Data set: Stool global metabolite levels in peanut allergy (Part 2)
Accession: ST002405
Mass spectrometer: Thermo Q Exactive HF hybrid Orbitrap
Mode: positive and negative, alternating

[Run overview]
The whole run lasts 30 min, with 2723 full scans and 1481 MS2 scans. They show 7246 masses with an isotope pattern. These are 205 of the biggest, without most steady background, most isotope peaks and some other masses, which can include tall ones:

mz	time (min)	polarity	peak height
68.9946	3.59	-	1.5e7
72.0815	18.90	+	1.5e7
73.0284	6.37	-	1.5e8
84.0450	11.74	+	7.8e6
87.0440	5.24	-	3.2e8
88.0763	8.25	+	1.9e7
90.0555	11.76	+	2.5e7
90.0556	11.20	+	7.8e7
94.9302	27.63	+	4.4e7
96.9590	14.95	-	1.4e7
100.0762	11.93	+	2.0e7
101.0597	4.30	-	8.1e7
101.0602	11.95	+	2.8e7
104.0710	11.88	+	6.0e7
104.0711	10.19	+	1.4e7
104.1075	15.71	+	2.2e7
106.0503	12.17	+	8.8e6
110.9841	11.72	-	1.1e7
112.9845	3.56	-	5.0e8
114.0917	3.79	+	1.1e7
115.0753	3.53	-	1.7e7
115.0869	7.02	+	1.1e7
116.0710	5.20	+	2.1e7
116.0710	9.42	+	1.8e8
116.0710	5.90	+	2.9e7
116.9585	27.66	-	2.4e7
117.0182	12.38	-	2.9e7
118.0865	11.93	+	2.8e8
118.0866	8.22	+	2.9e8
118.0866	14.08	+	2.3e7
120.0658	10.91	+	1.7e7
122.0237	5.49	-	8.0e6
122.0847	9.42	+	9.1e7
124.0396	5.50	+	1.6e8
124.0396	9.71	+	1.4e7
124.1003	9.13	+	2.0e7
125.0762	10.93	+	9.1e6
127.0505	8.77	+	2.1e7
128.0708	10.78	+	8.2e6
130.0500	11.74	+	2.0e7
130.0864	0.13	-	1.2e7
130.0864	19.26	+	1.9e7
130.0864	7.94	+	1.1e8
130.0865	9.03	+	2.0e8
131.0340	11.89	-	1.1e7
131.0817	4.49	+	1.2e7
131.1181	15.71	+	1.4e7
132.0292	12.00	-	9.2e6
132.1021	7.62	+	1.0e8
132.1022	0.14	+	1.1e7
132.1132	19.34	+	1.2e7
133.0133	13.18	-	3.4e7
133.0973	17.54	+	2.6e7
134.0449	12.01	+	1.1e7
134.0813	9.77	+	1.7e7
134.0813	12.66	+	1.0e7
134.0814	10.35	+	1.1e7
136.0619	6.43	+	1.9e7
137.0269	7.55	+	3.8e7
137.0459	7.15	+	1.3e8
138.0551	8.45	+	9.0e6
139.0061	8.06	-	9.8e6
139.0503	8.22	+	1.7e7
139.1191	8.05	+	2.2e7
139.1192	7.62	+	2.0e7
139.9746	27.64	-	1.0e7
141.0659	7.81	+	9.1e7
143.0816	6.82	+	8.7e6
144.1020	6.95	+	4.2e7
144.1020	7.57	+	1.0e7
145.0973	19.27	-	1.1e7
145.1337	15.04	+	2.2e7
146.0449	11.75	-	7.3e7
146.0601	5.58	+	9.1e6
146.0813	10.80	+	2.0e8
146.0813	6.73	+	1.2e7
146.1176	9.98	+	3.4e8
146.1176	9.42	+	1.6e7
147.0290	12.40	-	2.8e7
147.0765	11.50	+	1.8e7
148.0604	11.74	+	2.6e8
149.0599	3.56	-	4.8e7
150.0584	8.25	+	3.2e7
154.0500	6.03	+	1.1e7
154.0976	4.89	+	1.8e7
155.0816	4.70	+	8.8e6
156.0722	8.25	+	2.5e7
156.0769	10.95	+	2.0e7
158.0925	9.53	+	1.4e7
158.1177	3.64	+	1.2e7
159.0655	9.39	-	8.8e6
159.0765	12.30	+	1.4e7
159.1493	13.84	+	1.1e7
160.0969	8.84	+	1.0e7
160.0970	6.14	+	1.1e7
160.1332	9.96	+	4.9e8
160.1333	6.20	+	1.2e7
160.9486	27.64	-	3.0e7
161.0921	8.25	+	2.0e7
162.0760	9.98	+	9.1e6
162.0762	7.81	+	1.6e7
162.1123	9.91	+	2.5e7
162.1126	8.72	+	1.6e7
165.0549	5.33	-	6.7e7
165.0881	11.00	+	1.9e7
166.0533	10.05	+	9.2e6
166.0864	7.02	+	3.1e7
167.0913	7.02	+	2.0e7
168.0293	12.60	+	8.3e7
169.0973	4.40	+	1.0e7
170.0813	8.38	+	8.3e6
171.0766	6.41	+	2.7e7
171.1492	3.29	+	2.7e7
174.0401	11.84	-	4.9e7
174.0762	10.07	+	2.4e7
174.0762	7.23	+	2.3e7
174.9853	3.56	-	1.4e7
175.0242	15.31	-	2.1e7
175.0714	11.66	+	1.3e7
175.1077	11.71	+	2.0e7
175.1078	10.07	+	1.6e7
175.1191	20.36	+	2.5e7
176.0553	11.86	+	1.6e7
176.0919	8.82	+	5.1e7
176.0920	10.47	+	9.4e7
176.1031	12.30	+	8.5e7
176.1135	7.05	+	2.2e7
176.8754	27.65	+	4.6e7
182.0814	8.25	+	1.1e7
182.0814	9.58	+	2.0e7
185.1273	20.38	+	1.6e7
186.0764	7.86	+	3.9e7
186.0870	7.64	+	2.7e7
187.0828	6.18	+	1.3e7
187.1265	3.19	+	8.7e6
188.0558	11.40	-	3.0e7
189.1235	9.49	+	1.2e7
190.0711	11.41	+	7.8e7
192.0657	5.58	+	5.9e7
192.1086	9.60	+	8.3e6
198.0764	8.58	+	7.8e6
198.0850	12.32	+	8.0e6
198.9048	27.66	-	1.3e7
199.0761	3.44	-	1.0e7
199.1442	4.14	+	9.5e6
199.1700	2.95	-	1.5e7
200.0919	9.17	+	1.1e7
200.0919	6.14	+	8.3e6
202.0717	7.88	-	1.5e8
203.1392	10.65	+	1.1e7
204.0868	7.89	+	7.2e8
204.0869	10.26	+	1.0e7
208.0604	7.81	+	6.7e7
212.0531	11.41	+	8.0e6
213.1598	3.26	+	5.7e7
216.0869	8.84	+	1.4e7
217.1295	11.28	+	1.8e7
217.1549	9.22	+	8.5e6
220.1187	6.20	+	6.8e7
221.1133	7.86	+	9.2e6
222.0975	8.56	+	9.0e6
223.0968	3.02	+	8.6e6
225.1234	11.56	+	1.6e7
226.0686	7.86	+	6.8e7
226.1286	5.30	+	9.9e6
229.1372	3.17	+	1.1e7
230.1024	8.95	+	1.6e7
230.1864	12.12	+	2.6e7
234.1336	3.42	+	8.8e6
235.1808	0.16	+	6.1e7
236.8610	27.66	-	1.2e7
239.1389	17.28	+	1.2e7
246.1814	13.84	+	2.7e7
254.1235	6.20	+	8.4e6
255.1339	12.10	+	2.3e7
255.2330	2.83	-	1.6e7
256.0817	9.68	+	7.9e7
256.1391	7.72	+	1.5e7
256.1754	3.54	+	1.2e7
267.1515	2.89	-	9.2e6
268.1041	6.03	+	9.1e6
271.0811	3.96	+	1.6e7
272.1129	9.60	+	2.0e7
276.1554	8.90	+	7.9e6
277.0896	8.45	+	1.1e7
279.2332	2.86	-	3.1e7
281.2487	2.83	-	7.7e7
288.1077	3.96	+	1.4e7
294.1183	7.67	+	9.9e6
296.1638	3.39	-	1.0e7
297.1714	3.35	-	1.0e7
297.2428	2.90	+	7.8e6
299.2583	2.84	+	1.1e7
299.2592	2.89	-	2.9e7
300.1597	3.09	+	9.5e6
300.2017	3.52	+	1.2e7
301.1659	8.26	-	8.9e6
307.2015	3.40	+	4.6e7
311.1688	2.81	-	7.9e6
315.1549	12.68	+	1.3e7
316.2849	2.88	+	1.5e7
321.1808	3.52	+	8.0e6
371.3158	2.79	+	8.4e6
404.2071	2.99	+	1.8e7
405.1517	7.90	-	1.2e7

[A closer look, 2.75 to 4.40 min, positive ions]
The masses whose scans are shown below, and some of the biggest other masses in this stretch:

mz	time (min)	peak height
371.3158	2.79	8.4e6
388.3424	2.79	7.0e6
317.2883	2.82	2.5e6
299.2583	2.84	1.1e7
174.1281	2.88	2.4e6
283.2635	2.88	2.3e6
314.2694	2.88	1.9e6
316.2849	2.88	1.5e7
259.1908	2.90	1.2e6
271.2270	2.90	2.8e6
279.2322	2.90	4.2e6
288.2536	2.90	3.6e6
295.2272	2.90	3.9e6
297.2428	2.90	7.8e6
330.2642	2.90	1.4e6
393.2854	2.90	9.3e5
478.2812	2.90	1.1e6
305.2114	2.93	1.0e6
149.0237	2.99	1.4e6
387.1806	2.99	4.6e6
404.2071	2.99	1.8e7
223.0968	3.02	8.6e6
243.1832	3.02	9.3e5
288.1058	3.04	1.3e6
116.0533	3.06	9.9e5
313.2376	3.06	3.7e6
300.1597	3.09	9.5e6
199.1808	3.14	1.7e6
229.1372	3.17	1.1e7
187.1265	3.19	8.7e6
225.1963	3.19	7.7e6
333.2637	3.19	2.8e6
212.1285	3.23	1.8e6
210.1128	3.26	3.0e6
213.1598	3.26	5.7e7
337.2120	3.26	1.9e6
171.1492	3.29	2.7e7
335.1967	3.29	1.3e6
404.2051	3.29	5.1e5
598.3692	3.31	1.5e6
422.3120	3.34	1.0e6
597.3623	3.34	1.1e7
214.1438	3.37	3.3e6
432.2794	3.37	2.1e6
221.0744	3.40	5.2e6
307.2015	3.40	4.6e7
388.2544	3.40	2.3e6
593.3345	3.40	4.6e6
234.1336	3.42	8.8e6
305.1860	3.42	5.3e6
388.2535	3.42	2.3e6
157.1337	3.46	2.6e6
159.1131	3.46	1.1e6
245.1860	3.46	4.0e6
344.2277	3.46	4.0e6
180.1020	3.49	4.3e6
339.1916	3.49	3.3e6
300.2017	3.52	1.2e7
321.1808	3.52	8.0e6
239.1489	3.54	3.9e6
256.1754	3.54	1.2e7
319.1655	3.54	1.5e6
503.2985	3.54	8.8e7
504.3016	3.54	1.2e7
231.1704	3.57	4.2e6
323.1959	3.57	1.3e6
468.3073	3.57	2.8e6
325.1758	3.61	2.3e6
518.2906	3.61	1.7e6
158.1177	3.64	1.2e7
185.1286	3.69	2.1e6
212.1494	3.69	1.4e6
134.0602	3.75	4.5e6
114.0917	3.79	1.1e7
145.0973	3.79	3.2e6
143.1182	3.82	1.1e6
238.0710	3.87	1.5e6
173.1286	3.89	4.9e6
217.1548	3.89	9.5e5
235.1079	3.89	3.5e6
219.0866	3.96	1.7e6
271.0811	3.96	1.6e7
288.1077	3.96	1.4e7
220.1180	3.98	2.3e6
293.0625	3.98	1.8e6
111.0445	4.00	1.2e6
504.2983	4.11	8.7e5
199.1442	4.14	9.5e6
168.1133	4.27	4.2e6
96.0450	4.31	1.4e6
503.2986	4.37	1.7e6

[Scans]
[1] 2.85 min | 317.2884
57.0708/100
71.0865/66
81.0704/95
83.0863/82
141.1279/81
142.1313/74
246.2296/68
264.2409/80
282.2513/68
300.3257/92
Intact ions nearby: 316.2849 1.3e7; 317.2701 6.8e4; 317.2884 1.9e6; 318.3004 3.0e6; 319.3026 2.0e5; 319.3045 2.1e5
Composition C18H38NO3+; not identified further. The selected precursor is its M+1 isotope peak. Confidence 0.98.

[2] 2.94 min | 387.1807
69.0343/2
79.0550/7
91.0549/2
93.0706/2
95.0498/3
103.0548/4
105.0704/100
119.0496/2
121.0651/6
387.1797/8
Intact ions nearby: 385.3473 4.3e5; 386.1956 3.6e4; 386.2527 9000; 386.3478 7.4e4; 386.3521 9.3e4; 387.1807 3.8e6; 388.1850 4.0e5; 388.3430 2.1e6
[M+H]+ of C22H26O6; best candidate, uncertain: Cc1ccc(C2OC3COC(c4ccc(C)cc4)OC3C(C(O)CO)O2)cc1. Confidence 0.50.
Possible structures for C22H26O6 [M+H]+ (probability): 0.50 Cc1ccc(C2OC3COC(c4ccc(C)cc4)OC3C(C(O)CO)O2)cc1 | 0.05 Cc1ccc(C2OCC(C3OC(c4ccc(C)cc4)OC3C(O)CO)O2)cc1 | 0.04 Cc1ccc(C2OCC(C(O)C(O)C3COC(c4ccc(C)cc4)O3)O2)cc1 | 0.41 other
Peaks: 79.0550 C6H7+ | 105.0704 C8H9+ | 121.0651 C8H9O+ | 387.1797 precursor

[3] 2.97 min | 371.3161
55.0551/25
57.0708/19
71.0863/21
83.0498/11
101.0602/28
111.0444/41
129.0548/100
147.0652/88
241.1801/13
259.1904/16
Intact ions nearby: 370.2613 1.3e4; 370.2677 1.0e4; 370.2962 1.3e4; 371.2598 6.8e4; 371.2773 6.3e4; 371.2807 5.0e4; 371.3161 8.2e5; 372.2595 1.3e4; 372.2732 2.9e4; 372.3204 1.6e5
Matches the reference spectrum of Di(2-ethylhexyl) adipate. Formula C22H42O4, ion [M+H]+, structure CCCCC(CC)COC(=O)CCCCC(=O)OCC(CC)CCCC. Regioisomers cannot be ruled out by MS2. (Lipids and lipid-like molecules / Fatty Acyls).
Peaks: 55.0551 C4H7+ | 57.0708 C4H9+ (piece *CCCC) | 71.0863 C5H11+ | 83.0498 C5H7O+ | 101.0602 C5H9O2+ | 111.0444 C6H7O2+ | 129.0548 C6H9O3+ | 147.0652 C6H11O4+ | 241.1801 C14H25O3+ (piece *C(=O)CCCCC(=O)OCC(CC)CCCC) | 259.1904 C14H27O4+ (piece *OC(=O)CCCCC(=O)OCC(CC)CCCC)

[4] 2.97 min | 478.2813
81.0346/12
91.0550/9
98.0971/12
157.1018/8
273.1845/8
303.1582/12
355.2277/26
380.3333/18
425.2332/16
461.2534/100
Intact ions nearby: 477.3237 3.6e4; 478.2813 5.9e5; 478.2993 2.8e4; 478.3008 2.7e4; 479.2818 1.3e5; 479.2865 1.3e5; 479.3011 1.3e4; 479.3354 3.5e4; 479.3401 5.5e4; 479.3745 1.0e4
Formula candidates: C23H42N3NaO4P+ 0.63; C26H40NO7+ 0.36. Top candidate: [M+Na]+ of C23H42N3O4P. If C23H42N3NaO4P+: assigned ions: 461.2534 C23H39N2NaO4P+, 157.1018 C12H13+, 98.0971 C6H12N+, 91.0550 C7H7+, 81.0346 C5H5O+. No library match.

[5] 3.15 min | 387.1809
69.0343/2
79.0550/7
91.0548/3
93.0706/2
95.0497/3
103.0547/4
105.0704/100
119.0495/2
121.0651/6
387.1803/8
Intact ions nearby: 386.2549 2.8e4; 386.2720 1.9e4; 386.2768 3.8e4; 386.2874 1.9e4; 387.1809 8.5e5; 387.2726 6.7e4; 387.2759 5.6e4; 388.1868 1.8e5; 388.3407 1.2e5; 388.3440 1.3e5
Composition C22H27O6+; not identified further. Confidence 0.99.
Peaks: 79.0550 C6H7+ | 105.0704 C8H9+ | 121.0651 C8H9O+ | 387.1803 precursor

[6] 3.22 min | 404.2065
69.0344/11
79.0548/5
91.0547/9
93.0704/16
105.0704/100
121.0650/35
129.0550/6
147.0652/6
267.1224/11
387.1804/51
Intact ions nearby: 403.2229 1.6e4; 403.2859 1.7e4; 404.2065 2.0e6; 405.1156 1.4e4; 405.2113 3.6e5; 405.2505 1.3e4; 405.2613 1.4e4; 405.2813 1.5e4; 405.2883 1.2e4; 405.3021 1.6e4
This mass peaks at the same time as that of scan 2, and the two masses fit one molecule, C22H26O6, as [M+H]+ there and [M+NH4]+ here. So this ion is probably C22H30NO6+.
Possible structures for C22H26O6 [M+NH4]+ (probability): 0.47 Cc1ccc(C2OC3COC(c4ccc(C)cc4)OC3C(C(O)CO)O2)cc1 | 0.06 Cc1cccc(C2OC3COC(c4cccc(C)c4)OC3C(C(O)CO)O2)c1 | 0.05 Cc1ccccc1C1OC2COC(c3ccccc3C)OC2C(C(O)CO)O1 | 0.04 Cc1ccc(C2OCC(C3OC(c4ccc(C)cc4)OC3C(O)CO)O2)cc1 | 0.38 other
Peaks: 69.0344 C4H5O+ | 79.0548 C6H7+ | 91.0547 C7H7+ | 93.0704 C7H9+ | 105.0704 C8H9+ | 121.0650 C8H9O+ | 129.0550 C6H9O3+ | 147.0652 C6H11O4+ | 267.1224 C14H19O5+ | 387.1804 C22H27O6+ loss of NH3

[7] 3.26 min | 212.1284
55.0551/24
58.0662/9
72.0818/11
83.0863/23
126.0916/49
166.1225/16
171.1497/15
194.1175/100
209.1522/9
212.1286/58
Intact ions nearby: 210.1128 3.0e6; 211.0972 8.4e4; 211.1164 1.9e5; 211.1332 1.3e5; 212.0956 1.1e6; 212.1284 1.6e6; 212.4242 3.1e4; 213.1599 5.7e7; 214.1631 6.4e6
Ion C11H18NO3+, likely [M+H]+ of C11H17NO3; structure open. Confidence 0.81.
Peaks: 55.0551 C4H7+ | 58.0662 C3H8N+ | 72.0818 C4H10N+ | 83.0863 C6H11+ | 126.0916 C7H12NO+ loss of C4H6O2 | 166.1225 C10H16NO+ loss of CH2O2 | 194.1175 C11H16NO2+ loss of H2O | 212.1286 precursor

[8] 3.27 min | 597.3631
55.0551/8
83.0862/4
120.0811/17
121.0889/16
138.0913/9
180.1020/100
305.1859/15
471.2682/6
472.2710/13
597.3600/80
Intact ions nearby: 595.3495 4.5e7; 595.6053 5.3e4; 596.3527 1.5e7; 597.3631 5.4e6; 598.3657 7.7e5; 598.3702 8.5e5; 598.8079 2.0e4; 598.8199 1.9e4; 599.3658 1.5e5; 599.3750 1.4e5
By mass alone: 138.0913 C8H12NO+, 120.0811 C8H10N+. Possible markers: 120.0811 (phenylalanine immonium). Formula candidates: C26H54N4O9P+ 0.08. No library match.

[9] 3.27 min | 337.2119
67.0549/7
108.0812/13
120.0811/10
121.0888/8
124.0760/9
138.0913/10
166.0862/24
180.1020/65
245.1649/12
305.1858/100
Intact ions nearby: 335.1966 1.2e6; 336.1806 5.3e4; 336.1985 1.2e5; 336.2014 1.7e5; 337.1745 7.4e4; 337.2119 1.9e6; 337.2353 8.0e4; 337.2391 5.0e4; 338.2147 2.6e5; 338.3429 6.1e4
Mass differences fit CH4O to 305.1858. By mass alone: 138.0913 C8H12NO+, 124.0760 C7H10NO+, 120.0811 C8H10N+, 108.0812 C7H10N+, 67.0549 C5H7+. Formula candidates: C18H29N2O4+ 0.50. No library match.

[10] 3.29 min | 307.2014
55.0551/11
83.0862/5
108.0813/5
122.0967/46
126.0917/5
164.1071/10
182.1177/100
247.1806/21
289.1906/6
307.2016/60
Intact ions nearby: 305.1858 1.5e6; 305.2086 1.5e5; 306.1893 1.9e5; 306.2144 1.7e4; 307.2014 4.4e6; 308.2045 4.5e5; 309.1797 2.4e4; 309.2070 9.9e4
Ion formula probably C17H27N2O3+. Confidence 0.51.
Peaks: 55.0551 C4H7+ | 83.0862 C6H11+ | 108.0813 C7H10N+ | 122.0967 C8H12N+ | 126.0917 C7H12NO+ | 164.1071 C10H14NO+ | 182.1177 C10H16NO2+ | 247.1806 C15H23N2O+ loss of C2H4O2 | 307.2016 precursor

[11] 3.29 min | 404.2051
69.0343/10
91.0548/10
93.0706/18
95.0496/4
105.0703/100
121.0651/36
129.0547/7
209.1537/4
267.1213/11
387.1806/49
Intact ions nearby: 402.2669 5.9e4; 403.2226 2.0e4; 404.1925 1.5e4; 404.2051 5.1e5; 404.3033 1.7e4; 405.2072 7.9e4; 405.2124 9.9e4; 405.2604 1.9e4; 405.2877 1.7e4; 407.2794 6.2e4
Ion C22H30NO6+, likely [M+NH4]+ of C22H26O6; structure open. Confidence 0.97.
Possible structures for C22H26O6 [M+NH4]+ (probability): 0.47 Cc1ccc(C2OC3COC(c4ccc(C)cc4)OC3C(C(O)CO)O2)cc1 | 0.06 Cc1cccc(C2OC3COC(c4cccc(C)c4)OC3C(C(O)CO)O2)c1 | 0.05 Cc1ccccc1C1OC2COC(c3ccccc3C)OC2C(C(O)CO)O1 | 0.04 Cc1ccc(C2OCC(C3OC(c4ccc(C)cc4)OC3C(O)CO)O2)cc1 | 0.38 other
Peaks: 69.0343 C4H5O+ | 91.0548 C7H7+ | 93.0706 C7H9+ | 95.0496 C6H7O+ | 105.0703 C8H9+ | 121.0651 C8H9O+ | 129.0547 C6H9O3+ | 387.1806 C22H27O6+ loss of NH3

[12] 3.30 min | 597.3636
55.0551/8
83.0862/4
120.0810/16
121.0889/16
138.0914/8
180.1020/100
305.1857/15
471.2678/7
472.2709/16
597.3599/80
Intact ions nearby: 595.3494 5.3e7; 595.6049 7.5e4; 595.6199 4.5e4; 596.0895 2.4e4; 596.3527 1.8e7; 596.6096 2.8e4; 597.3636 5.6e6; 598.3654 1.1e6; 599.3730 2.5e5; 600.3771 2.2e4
By mass alone: 138.0914 C8H12NO+, 120.0810 C8H10N+. Possible markers: 120.0810 (phenylalanine immonium). No confident formula. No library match.

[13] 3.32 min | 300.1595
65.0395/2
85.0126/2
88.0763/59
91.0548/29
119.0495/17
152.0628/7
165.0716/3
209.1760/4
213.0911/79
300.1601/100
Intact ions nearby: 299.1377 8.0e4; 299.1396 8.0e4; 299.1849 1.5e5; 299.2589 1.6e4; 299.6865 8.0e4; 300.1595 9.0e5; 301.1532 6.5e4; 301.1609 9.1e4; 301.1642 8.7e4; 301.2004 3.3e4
Ion C18H22NO3+, likely [M+H]+ of C18H21NO3; structure open. Confidence 0.95. Likely class: Benzene and substituted derivatives.
Peaks: 88.0763 C4H10NO+ | 91.0548 C7H7+ | 119.0495 C8H7O+ | 213.0911 C14H13O2+ loss of C4H9NO | 300.1601 precursor

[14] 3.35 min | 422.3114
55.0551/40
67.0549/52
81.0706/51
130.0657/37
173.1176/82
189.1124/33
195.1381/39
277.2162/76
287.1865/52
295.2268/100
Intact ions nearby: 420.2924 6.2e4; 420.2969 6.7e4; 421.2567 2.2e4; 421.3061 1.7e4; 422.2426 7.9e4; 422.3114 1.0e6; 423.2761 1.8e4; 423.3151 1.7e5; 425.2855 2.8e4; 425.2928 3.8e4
Formula candidates: C21H44NO7+ 0.62. Top candidate: [M+NH4]+ of C21H40O7. If C21H44NO7+: fragments: 295.2268 C18H31O3+, 277.2162 C18H29O2+, 195.1381 C12H19O2+, 189.1124 C9H17O4+, 173.1176 C9H17O3+, 81.0706 C6H9+, 67.0549 C5H7+, 55.0551 C4H7+. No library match.

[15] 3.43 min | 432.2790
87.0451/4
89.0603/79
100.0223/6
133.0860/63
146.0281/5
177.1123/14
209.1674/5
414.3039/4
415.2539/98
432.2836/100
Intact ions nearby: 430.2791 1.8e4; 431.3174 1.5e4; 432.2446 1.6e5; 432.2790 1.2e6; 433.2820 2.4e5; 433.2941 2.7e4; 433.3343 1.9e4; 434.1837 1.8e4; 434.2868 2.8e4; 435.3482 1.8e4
Likely Nonaethylene glycol, OCCOCCOCCOCCOCCOCCOCCOCCOCCO (C18H38O10, [M+NH4]+). Confidence 0.85. Likely class: Organooxygen compounds.
Possible structures for C18H38O10 [M+NH4]+ (probability): 0.85 Nonaethylene glycol, OCCOCCOCCOCCOCCOCCOCCOCCOCCO | 0.15 other
Peaks: 87.0451 C4H7O2+ | 89.0603 C4H9O2+ (piece *CCOCCO) | 133.0860 C6H13O3+ (piece *CCOCCOCCO) | 177.1123 C8H17O4+ (piece *CCOCCOCCOCCO) | 415.2539 C18H39O10+ loss of NH3 | 432.2836 precursor

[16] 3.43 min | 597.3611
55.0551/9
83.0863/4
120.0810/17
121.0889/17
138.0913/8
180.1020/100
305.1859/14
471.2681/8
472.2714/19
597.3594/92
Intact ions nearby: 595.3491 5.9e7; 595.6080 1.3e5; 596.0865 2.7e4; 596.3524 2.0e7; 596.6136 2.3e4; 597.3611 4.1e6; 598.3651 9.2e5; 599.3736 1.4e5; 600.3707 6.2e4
By mass alone: 138.0913 C8H12NO+, 120.0810 C8H10N+. Possible markers: 120.0810 (phenylalanine immonium). No confident formula. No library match.

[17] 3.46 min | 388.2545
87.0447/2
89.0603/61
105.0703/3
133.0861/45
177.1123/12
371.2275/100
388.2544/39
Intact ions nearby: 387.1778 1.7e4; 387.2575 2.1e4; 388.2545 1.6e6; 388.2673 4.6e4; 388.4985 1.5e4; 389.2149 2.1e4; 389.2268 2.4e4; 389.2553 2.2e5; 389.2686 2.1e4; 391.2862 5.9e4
Best structure, with high confidence: Octaethylene glycol, OCCOCCOCCOCCOCCOCCOCCOCCO (C16H34O9, [M+NH4]+). Confidence 0.92. Likely class: Organooxygen compounds.
Possible structures for C16H34O9 [M+NH4]+ (probability): 0.92 Octaethylene glycol, OCCOCCOCCOCCOCCOCCOCCOCCO | 0.08 other
Peaks: 89.0603 C4H9O2+ (piece *CCOCCO) | 133.0861 C6H13O3+ (piece *CCOCCOCCO) | 177.1123 C8H17O4+ (piece *CCOCCOCCOCCO) | 371.2275 C16H35O9+ loss of NH3 | 388.2544 precursor

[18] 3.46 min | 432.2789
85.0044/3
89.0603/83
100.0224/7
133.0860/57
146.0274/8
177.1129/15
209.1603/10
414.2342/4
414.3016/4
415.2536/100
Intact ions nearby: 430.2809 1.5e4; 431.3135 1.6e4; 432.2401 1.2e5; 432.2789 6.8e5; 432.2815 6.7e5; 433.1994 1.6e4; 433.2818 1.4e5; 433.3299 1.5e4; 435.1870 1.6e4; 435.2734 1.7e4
Mass differences fit NH3 to 415.2536. By mass alone: 133.0860 C6H13O3+, 89.0603 C4H9O2+. Possible markers: 133.0860 (polyethylene glycol unit), 89.0603 (polyethylene glycol unit). Formula candidates: C22H42NO5S+ 0.71. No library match. The spectrum may be mixed.

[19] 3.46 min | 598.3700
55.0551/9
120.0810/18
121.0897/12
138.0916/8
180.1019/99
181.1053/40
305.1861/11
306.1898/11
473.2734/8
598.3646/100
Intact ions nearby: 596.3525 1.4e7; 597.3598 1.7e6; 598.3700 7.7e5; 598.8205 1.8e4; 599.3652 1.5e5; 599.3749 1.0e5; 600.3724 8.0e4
By mass alone: 138.0916 C8H12NO+, 120.0810 C8H10N+. Possible markers: 120.0810 (phenylalanine immonium). No confident formula. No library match.

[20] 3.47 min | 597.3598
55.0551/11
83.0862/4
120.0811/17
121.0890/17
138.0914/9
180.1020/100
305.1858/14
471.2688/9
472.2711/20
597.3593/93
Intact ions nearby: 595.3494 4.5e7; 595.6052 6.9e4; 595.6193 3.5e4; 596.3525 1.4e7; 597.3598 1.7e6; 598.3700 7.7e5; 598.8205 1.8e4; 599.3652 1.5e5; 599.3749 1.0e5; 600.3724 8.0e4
By mass alone: 138.0914 C8H12NO+, 120.0811 C8H10N+. Possible markers: 120.0811 (phenylalanine immonium). No confident formula. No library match.

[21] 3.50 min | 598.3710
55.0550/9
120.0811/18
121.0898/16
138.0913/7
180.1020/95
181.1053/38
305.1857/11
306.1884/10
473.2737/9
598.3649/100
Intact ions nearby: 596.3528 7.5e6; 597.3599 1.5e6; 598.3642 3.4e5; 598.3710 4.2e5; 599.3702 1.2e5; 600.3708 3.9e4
By mass alone: 138.0913 C8H12NO+, 120.0811 C8H10N+. Possible markers: 120.0811 (phenylalanine immonium). No confident formula. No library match.

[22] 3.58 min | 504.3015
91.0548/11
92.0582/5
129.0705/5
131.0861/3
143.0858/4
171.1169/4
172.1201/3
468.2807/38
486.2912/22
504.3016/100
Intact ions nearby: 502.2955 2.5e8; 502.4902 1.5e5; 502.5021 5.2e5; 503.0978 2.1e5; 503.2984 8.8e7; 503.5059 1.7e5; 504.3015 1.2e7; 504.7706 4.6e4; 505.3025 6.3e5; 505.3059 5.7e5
Composition C27H44NaO7+; not identified further. The selected precursor is its M+1 isotope peak.

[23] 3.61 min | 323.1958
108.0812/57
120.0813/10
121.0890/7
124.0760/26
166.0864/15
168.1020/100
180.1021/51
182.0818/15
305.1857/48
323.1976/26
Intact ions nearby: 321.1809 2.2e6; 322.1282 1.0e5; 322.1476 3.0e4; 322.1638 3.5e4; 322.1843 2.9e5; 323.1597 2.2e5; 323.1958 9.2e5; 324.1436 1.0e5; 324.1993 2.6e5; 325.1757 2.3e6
Ion formula probably C17H27N2O4+. Confidence 0.64.
Peaks: 108.0812 C7H10N+ | 120.0813 C8H10N+ | 124.0760 C7H10NO+ | 166.0864 C9H12NO2+ | 168.1020 C9H14NO2+ | 180.1021 C10H14NO2+ | 182.0818 C9H12NO3+ | 305.1857 C17H25N2O3+ loss of H2O | 323.1976 precursor

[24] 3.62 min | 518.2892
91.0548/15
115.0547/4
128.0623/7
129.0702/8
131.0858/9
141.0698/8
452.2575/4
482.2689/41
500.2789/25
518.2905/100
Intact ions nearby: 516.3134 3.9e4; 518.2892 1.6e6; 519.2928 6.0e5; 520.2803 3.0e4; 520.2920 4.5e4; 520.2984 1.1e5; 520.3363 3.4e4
Mass differences fit H2O to 500.2789, 2 H2O to 482.2689. Formula candidates: C32H40NO5+ 0.72. If C32H40NO5+: peaks explained: 500.2789 C32H38NO4+, 482.2689 C32H36NO3+, 141.0698 C11H9+, 131.0858 C10H11+, 129.0702 C10H9+, 115.0547 C9H7+, 91.0548 C7H7+. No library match.

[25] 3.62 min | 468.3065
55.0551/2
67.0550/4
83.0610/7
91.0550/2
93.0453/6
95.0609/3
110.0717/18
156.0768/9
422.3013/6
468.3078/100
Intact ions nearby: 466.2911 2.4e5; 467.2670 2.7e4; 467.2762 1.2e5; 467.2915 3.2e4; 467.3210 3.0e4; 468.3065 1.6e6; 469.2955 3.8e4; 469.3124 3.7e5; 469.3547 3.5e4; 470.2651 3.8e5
Ion C24H42N3O6+, likely [M+H]+ of C24H41N3O6; structure open. Confidence 0.90.
Peaks: 55.0551 C4H7+ | 67.0550 C5H7+ | 83.0610 C4H7N2+ | 91.0550 C7H7+ | 93.0453 C5H5N2+ | 95.0609 C5H7N2+ | 110.0717 C5H8N3+ | 156.0768 C6H10N3O2+ | 422.3013 C23H40N3O4+ loss of CH2O2 | 468.3078 precursor

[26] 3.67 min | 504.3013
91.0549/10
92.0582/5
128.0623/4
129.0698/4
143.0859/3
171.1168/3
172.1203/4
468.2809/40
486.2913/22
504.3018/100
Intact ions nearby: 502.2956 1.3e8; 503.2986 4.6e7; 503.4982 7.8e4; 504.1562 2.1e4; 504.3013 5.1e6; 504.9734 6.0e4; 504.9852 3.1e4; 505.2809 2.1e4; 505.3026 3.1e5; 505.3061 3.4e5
Mass differences fit H2O to 486.2913, 2 H2O to 468.2809. By mass alone: 171.1168 C13H15+, 143.0859 C11H11+, 129.0698 C10H9+, 91.0549 C7H7+. Possible markers: 91.0549 (benzyl or tropylium). No confident formula. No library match.

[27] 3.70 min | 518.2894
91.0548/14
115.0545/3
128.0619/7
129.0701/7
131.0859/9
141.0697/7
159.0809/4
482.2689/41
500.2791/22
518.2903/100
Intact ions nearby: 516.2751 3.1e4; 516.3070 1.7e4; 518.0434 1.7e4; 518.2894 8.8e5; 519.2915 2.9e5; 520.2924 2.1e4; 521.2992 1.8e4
Mass differences fit H2O to 500.2791, 2 H2O to 482.2689. Formula candidates: C32H40NO5+ 0.66. If C32H40NO5+: fragment formulas: 500.2791 C32H38NO4+, 482.2689 C32H36NO3+, 159.0809 C11H11O+, 141.0697 C11H9+, 131.0859 C10H11+, 129.0701 C10H9+, 115.0545 C9H7+, 91.0548 C7H7+. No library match.

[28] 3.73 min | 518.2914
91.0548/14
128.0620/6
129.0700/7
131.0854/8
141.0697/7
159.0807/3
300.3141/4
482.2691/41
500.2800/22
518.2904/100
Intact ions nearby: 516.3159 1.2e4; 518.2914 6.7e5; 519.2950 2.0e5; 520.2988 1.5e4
Formula candidates: C32H40NO5+ 0.88. If C32H40NO5+: assigned ions: 500.2800 C32H38NO4+, 482.2691 C32H36NO3+, 159.0807 C11H11O+, 141.0697 C11H9+, 131.0854 C10H11+, 129.0700 C10H9+, 91.0548 C7H7+. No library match.

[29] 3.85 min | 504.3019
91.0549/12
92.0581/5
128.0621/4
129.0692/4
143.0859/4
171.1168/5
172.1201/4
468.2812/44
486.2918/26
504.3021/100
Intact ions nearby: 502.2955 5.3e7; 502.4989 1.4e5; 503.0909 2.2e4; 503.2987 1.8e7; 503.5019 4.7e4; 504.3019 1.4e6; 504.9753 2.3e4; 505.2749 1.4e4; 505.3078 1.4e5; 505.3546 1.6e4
Mass differences fit H2O to 486.2918, 2 H2O to 468.2812. By mass alone: 171.1168 C13H15+, 143.0859 C11H11+, 91.0549 C7H7+. Possible markers: 91.0549 (benzyl or tropylium). No confident formula. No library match.

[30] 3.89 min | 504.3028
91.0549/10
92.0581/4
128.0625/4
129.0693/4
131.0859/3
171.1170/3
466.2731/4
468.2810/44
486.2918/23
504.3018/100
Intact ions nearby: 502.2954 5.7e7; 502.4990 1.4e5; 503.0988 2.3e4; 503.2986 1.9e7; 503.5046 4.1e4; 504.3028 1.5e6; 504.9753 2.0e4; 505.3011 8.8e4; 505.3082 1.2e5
Ion formula probably C27H44NaO7+. The selected precursor is its M+1 isotope peak.

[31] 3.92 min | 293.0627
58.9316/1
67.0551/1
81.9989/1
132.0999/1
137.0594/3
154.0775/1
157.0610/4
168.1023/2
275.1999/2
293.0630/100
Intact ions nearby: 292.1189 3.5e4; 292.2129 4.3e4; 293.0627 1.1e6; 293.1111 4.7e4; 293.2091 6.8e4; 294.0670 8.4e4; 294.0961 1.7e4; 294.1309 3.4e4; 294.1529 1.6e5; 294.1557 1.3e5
Composition C12H14NaO7+; not identified further. This ion alone may not settle the call.

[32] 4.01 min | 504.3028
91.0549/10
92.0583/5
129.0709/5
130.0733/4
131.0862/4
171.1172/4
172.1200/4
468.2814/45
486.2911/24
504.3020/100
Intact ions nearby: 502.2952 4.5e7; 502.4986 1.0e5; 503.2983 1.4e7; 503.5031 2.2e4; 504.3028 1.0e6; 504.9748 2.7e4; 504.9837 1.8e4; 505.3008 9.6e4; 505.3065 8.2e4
Ion formula probably C27H44NaO7+. The selected precursor is its M+1 isotope peak.

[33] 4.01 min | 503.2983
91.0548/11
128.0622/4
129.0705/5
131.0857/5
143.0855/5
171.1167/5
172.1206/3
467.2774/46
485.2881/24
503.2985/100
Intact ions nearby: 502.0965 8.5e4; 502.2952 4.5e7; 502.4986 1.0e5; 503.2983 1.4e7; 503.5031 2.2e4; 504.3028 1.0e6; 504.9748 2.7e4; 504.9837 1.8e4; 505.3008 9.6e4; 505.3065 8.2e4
Ion C27H44NaO7+, likely [M+Na]+ of C27H44O7; structure open. Confidence 0.94. Likely class: Steroids and steroid derivatives.
Possible structures for C27H44O7 [M+Na]+ (probability): 0.23 CC(C(O)CCC(C)(C)O)C1CCC2(O)C3=CC(=O)C4(O)CC(O)C(O)CC4(C)C3CCC12C | 0.08 25S-Inokosterone, CC(CO)CCC(O)C(C)(O)C1CCC2(O)C3=CC(=O)C4CC(O)C(O)CC4(C)C3CCC12C | 0.04 Ajugasterone C, CC(C)CCC(O)C(C)(O)C1CCC2(O)C3=CC(=O)C4CC(O)C(O)CC4(C)C3C(O)CC12C | 0.03 CC(C(O)CCC(C)(C)O)C1CCC2(O)C3=CC(=O)C4CC(O)C(O)C(O)C4(C)C3CCC12C | 0.62 other
Peaks: 91.0548 C7H7+ | 129.0705 C10H9+ | 131.0857 C10H11+ | 143.0855 C11H11+ | 171.1167 C13H15+ | 485.2881 C27H42NaO6+ loss of H2O | 503.2985 precursor

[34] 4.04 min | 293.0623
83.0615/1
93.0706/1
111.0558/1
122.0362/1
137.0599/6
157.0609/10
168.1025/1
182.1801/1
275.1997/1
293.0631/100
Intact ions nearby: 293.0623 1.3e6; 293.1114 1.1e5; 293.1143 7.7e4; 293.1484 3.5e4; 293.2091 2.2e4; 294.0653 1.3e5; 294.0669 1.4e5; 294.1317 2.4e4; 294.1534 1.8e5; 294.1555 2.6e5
Ion formula probably C12H14NaO7+. This ion alone may not settle the call.

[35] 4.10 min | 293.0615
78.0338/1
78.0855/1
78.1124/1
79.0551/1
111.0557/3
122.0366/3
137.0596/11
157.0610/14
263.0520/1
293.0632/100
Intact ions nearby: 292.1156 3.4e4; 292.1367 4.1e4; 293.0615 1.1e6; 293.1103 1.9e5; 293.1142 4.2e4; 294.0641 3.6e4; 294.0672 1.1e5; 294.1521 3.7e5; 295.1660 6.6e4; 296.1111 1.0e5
By mass alone: 157.0610 C6H9N2O3+, 78.0338 C5H4N+. No confident formula. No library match.

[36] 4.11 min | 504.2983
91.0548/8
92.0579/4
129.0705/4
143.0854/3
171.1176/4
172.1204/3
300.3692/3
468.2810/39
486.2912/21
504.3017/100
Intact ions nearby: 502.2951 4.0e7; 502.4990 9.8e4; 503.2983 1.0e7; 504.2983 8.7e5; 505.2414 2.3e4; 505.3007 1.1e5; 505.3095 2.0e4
By mass alone: 171.1176 C13H15+, 143.0854 C11H11+, 129.0705 C10H9+, 91.0548 C7H7+. Possible markers: 91.0548 (benzyl or tropylium). No confident formula. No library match.

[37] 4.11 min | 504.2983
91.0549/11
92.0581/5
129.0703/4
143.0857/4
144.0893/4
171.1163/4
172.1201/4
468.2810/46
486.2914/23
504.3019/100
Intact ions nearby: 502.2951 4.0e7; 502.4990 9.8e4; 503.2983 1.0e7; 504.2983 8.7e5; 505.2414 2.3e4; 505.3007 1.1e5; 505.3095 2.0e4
By mass alone: 143.0857 C11H11+, 129.0703 C10H9+, 91.0549 C7H7+. Possible markers: 91.0549 (benzyl or tropylium). No confident formula. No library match.

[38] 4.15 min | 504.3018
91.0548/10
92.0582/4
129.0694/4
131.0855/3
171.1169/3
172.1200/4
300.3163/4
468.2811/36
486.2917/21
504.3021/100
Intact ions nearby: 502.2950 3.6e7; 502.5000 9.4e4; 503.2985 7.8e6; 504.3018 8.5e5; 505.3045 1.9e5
Composition C27H44NaO7+; not identified further. The selected precursor is its M+1 isotope peak.

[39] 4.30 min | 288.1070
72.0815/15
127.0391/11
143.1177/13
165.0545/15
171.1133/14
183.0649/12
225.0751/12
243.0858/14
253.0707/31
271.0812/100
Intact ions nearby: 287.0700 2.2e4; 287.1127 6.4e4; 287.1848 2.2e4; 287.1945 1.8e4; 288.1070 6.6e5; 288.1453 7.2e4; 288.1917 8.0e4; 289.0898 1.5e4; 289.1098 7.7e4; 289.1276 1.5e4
This mass peaks at the same time as that of scan 31, and together they fit one molecule, C12H14O7, as [M+Na]+ there and [M+NH4]+ here. The ion is then C12H18NO7+.
Peaks: 127.0391 C6H7O3+ | 165.0545 C9H9O3+ | 183.0649 C9H11O4+ | 253.0707 C12H13O6+ loss of H2O + NH3 | 271.0812 C12H15O7+ loss of NH3

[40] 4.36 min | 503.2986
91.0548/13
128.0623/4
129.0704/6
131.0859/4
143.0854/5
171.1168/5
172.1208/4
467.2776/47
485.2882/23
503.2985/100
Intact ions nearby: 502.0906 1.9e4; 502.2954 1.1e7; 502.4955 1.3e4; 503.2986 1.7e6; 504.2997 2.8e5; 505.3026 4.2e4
Ion C27H44NaO7+, likely [M+Na]+ of C27H44O7; structure open. Confidence 0.94. Likely class: Steroids and steroid derivatives.
Possible structures for C27H44O7 [M+Na]+ (probability): 0.23 CC(C(O)CCC(C)(C)O)C1CCC2(O)C3=CC(=O)C4(O)CC(O)C(O)CC4(C)C3CCC12C | 0.08 25S-Inokosterone, CC(CO)CCC(O)C(C)(O)C1CCC2(O)C3=CC(=O)C4CC(O)C(O)CC4(C)C3CCC12C | 0.04 Ajugasterone C, CC(C)CCC(O)C(C)(O)C1CCC2(O)C3=CC(=O)C4CC(O)C(O)CC4(C)C3C(O)CC12C | 0.03 CC(C(O)CCC(C)(C)O)C1CCC2(O)C3=CC(=O)C4CC(O)C(O)C(O)C4(C)C3CCC12C | 0.62 other
Peaks: 91.0548 C7H7+ | 129.0704 C10H9+ | 131.0859 C10H11+ | 143.0854 C11H11+ | 171.1168 C13H15+ | 485.2882 C27H42NaO6+ loss of H2O | 503.2985 precursor

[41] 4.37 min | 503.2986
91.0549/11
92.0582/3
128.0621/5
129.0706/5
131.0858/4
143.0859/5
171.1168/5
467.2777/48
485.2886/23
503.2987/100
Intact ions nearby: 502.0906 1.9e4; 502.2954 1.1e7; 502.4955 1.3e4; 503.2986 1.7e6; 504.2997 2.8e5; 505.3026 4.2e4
Ion C27H44NaO7+, likely [M+Na]+ of C27H44O7; structure open. Confidence 0.94. Likely class: Steroids and steroid derivatives.
Possible structures for C27H44O7 [M+Na]+ (probability): 0.23 CC(C(O)CCC(C)(C)O)C1CCC2(O)C3=CC(=O)C4(O)CC(O)C(O)CC4(C)C3CCC12C | 0.08 25S-Inokosterone, CC(CO)CCC(O)C(C)(O)C1CCC2(O)C3=CC(=O)C4CC(O)C(O)CC4(C)C3CCC12C | 0.04 Ajugasterone C, CC(C)CCC(O)C(C)(O)C1CCC2(O)C3=CC(=O)C4CC(O)C(O)CC4(C)C3C(O)CC12C | 0.03 CC(C(O)CCC(C)(C)O)C1CCC2(O)C3=CC(=O)C4CC(O)C(O)C(O)C4(C)C3CCC12C | 0.62 other
Peaks: 91.0549 C7H7+ | 129.0706 C10H9+ | 131.0858 C10H11+ | 143.0859 C11H11+ | 171.1168 C13H15+ | 485.2886 C27H42NaO6+ loss of H2O | 503.2987 precursor

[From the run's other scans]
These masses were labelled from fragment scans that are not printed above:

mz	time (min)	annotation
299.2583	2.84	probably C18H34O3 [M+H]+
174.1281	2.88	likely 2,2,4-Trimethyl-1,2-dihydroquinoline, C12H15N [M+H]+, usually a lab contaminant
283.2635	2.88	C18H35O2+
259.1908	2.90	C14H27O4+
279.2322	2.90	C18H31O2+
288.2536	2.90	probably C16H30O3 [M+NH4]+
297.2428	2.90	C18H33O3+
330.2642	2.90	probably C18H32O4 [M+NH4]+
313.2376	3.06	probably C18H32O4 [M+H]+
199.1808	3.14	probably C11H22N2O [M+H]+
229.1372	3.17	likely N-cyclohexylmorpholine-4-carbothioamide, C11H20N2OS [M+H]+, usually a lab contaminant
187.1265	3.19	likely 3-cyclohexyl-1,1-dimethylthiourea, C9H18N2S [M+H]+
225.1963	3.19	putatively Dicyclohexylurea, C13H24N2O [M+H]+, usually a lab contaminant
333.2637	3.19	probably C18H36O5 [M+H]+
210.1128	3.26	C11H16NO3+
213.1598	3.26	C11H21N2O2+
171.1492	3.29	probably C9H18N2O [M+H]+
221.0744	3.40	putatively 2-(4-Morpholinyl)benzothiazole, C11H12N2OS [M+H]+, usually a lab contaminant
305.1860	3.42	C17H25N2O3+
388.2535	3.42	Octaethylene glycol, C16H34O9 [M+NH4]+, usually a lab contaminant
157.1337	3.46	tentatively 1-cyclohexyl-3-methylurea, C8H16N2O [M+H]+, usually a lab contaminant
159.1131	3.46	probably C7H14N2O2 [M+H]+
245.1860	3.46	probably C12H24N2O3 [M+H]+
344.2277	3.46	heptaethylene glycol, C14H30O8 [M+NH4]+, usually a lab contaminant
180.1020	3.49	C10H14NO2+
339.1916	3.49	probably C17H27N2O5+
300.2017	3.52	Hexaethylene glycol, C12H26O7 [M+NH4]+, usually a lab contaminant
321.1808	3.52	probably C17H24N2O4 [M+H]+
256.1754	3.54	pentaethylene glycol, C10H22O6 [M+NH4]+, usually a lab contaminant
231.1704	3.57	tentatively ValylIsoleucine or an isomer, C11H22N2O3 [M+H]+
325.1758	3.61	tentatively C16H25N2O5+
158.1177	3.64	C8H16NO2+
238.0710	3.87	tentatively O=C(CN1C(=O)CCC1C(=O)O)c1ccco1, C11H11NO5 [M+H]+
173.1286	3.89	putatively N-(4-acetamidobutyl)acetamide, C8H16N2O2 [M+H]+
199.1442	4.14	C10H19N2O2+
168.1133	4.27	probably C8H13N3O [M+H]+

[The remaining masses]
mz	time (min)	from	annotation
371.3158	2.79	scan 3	putatively Di(2-ethylhexyl) adipate, C22H42O4 [M+H]+, usually a lab contaminant
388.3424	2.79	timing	probably [M+NH4]+ of the molecule that gives 371.3158 (putatively Di(2-ethylhexyl) adipate), usually a lab contaminant
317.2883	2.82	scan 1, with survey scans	probably an isotope peak of 316.2849
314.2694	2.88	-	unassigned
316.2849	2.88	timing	probably [M+NH4]+ of the molecule that gives 299.2583 (C18H34O3)
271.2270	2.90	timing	probably [M+H]+ of the molecule that gives 288.2536 (C16H30O3)
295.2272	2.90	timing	probably [M+H-H2O]+ of the molecule that gives 330.2642 (C18H32O4)
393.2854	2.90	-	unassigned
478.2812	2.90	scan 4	unassigned
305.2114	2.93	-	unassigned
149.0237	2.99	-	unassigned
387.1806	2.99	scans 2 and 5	tentatively Cc1ccc(C2OC3COC(c4ccc(C)cc4)OC3C(C(O)CO)O2)cc1, C22H26O6 [M+H]+
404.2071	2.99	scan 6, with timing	probably [M+NH4]+ of the molecule that gives 387.1806 (C22H26O6)
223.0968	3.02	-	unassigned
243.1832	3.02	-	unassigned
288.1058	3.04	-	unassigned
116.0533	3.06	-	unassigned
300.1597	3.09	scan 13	probably C18H21NO3 [M+H]+
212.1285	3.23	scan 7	probably C11H17NO3 [M+H]+
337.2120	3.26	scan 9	unassigned
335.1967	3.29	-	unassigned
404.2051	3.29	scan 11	probably C22H26O6 [M+NH4]+
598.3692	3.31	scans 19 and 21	unassigned
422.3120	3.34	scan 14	unassigned
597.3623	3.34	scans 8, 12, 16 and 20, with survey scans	probably an isotope peak of 595.3494
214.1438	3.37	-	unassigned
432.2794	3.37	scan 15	likely Nonaethylene glycol, C18H38O10 [M+NH4]+, usually a lab contaminant
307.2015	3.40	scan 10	tentatively C17H27N2O3+
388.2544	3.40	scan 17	Octaethylene glycol, C16H34O9 [M+NH4]+, usually a lab contaminant
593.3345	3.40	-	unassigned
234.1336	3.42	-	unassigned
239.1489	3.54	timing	probably [M+H]+ of the molecule that gives 256.1754 (pentaethylene glycol), usually a lab contaminant
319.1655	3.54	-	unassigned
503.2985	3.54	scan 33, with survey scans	probably an isotope peak of 502.2955, and not the ion that its scan alone suggests
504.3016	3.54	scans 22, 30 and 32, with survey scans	probably an isotope peak of 502.2955
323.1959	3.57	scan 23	tentatively C17H27N2O4+
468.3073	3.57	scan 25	probably C24H41N3O6 [M+H]+
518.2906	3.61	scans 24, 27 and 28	unassigned
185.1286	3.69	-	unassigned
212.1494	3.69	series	probably an ethoxylated polymer, in a series with steps of C2H4O
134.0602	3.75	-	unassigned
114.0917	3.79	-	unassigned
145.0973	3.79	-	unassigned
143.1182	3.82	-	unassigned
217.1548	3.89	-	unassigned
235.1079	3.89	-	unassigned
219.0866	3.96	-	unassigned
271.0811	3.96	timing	probably [M+H]+ of the molecule that gives 288.1077 (C12H14O7)
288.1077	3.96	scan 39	probably C12H14O7 [M+NH4]+
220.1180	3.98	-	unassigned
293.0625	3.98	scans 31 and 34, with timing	probably [M+Na]+ of the molecule that gives 288.1077 (C12H14O7)
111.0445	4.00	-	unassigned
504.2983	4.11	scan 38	perhaps an isotope peak of C27H44NaO7+
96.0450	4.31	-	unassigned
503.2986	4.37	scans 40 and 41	probably C27H44O7 [M+Na]+

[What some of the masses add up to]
- At 2.79 min, 2 masses probably come from one molecule, putatively Di(2-ethylhexyl) adipate (C22H42O4), usually a lab contaminant: 371.3158 [M+H]+ and 388.3424 [M+NH4]+.
- At 2.84 min, 2 masses probably come from one molecule, C18H34O3: 299.2583 [M+H]+ and 316.2849 [M+NH4]+.
- At 2.90 min, 2 masses probably come from one molecule, C16H30O3: 288.2536 [M+NH4]+ and 271.2270 [M+H]+.
- At 2.90 min, 2 masses probably come from one molecule, C18H32O4: 330.2642 [M+NH4]+ and 295.2272 [M+H-H2O]+.
- At 2.99 min, 2 masses probably come from one molecule, tentatively Cc1ccc(C2OC3COC(c4ccc(C)cc4)OC3C(C(O)CO)O2)cc1 (C22H26O6): 387.1806 [M+H]+ and 404.2071 [M+NH4]+.
- At 3.54 min, 2 masses probably come from one molecule, pentaethylene glycol (C10H22O6), usually a lab contaminant: 256.1754 [M+NH4]+ and 239.1489 [M+H]+.
- At 3.96 min, 3 masses probably come from one molecule, C12H14O7: 288.1077 [M+NH4]+, 271.0811 [M+H]+ and 293.0625 [M+Na]+.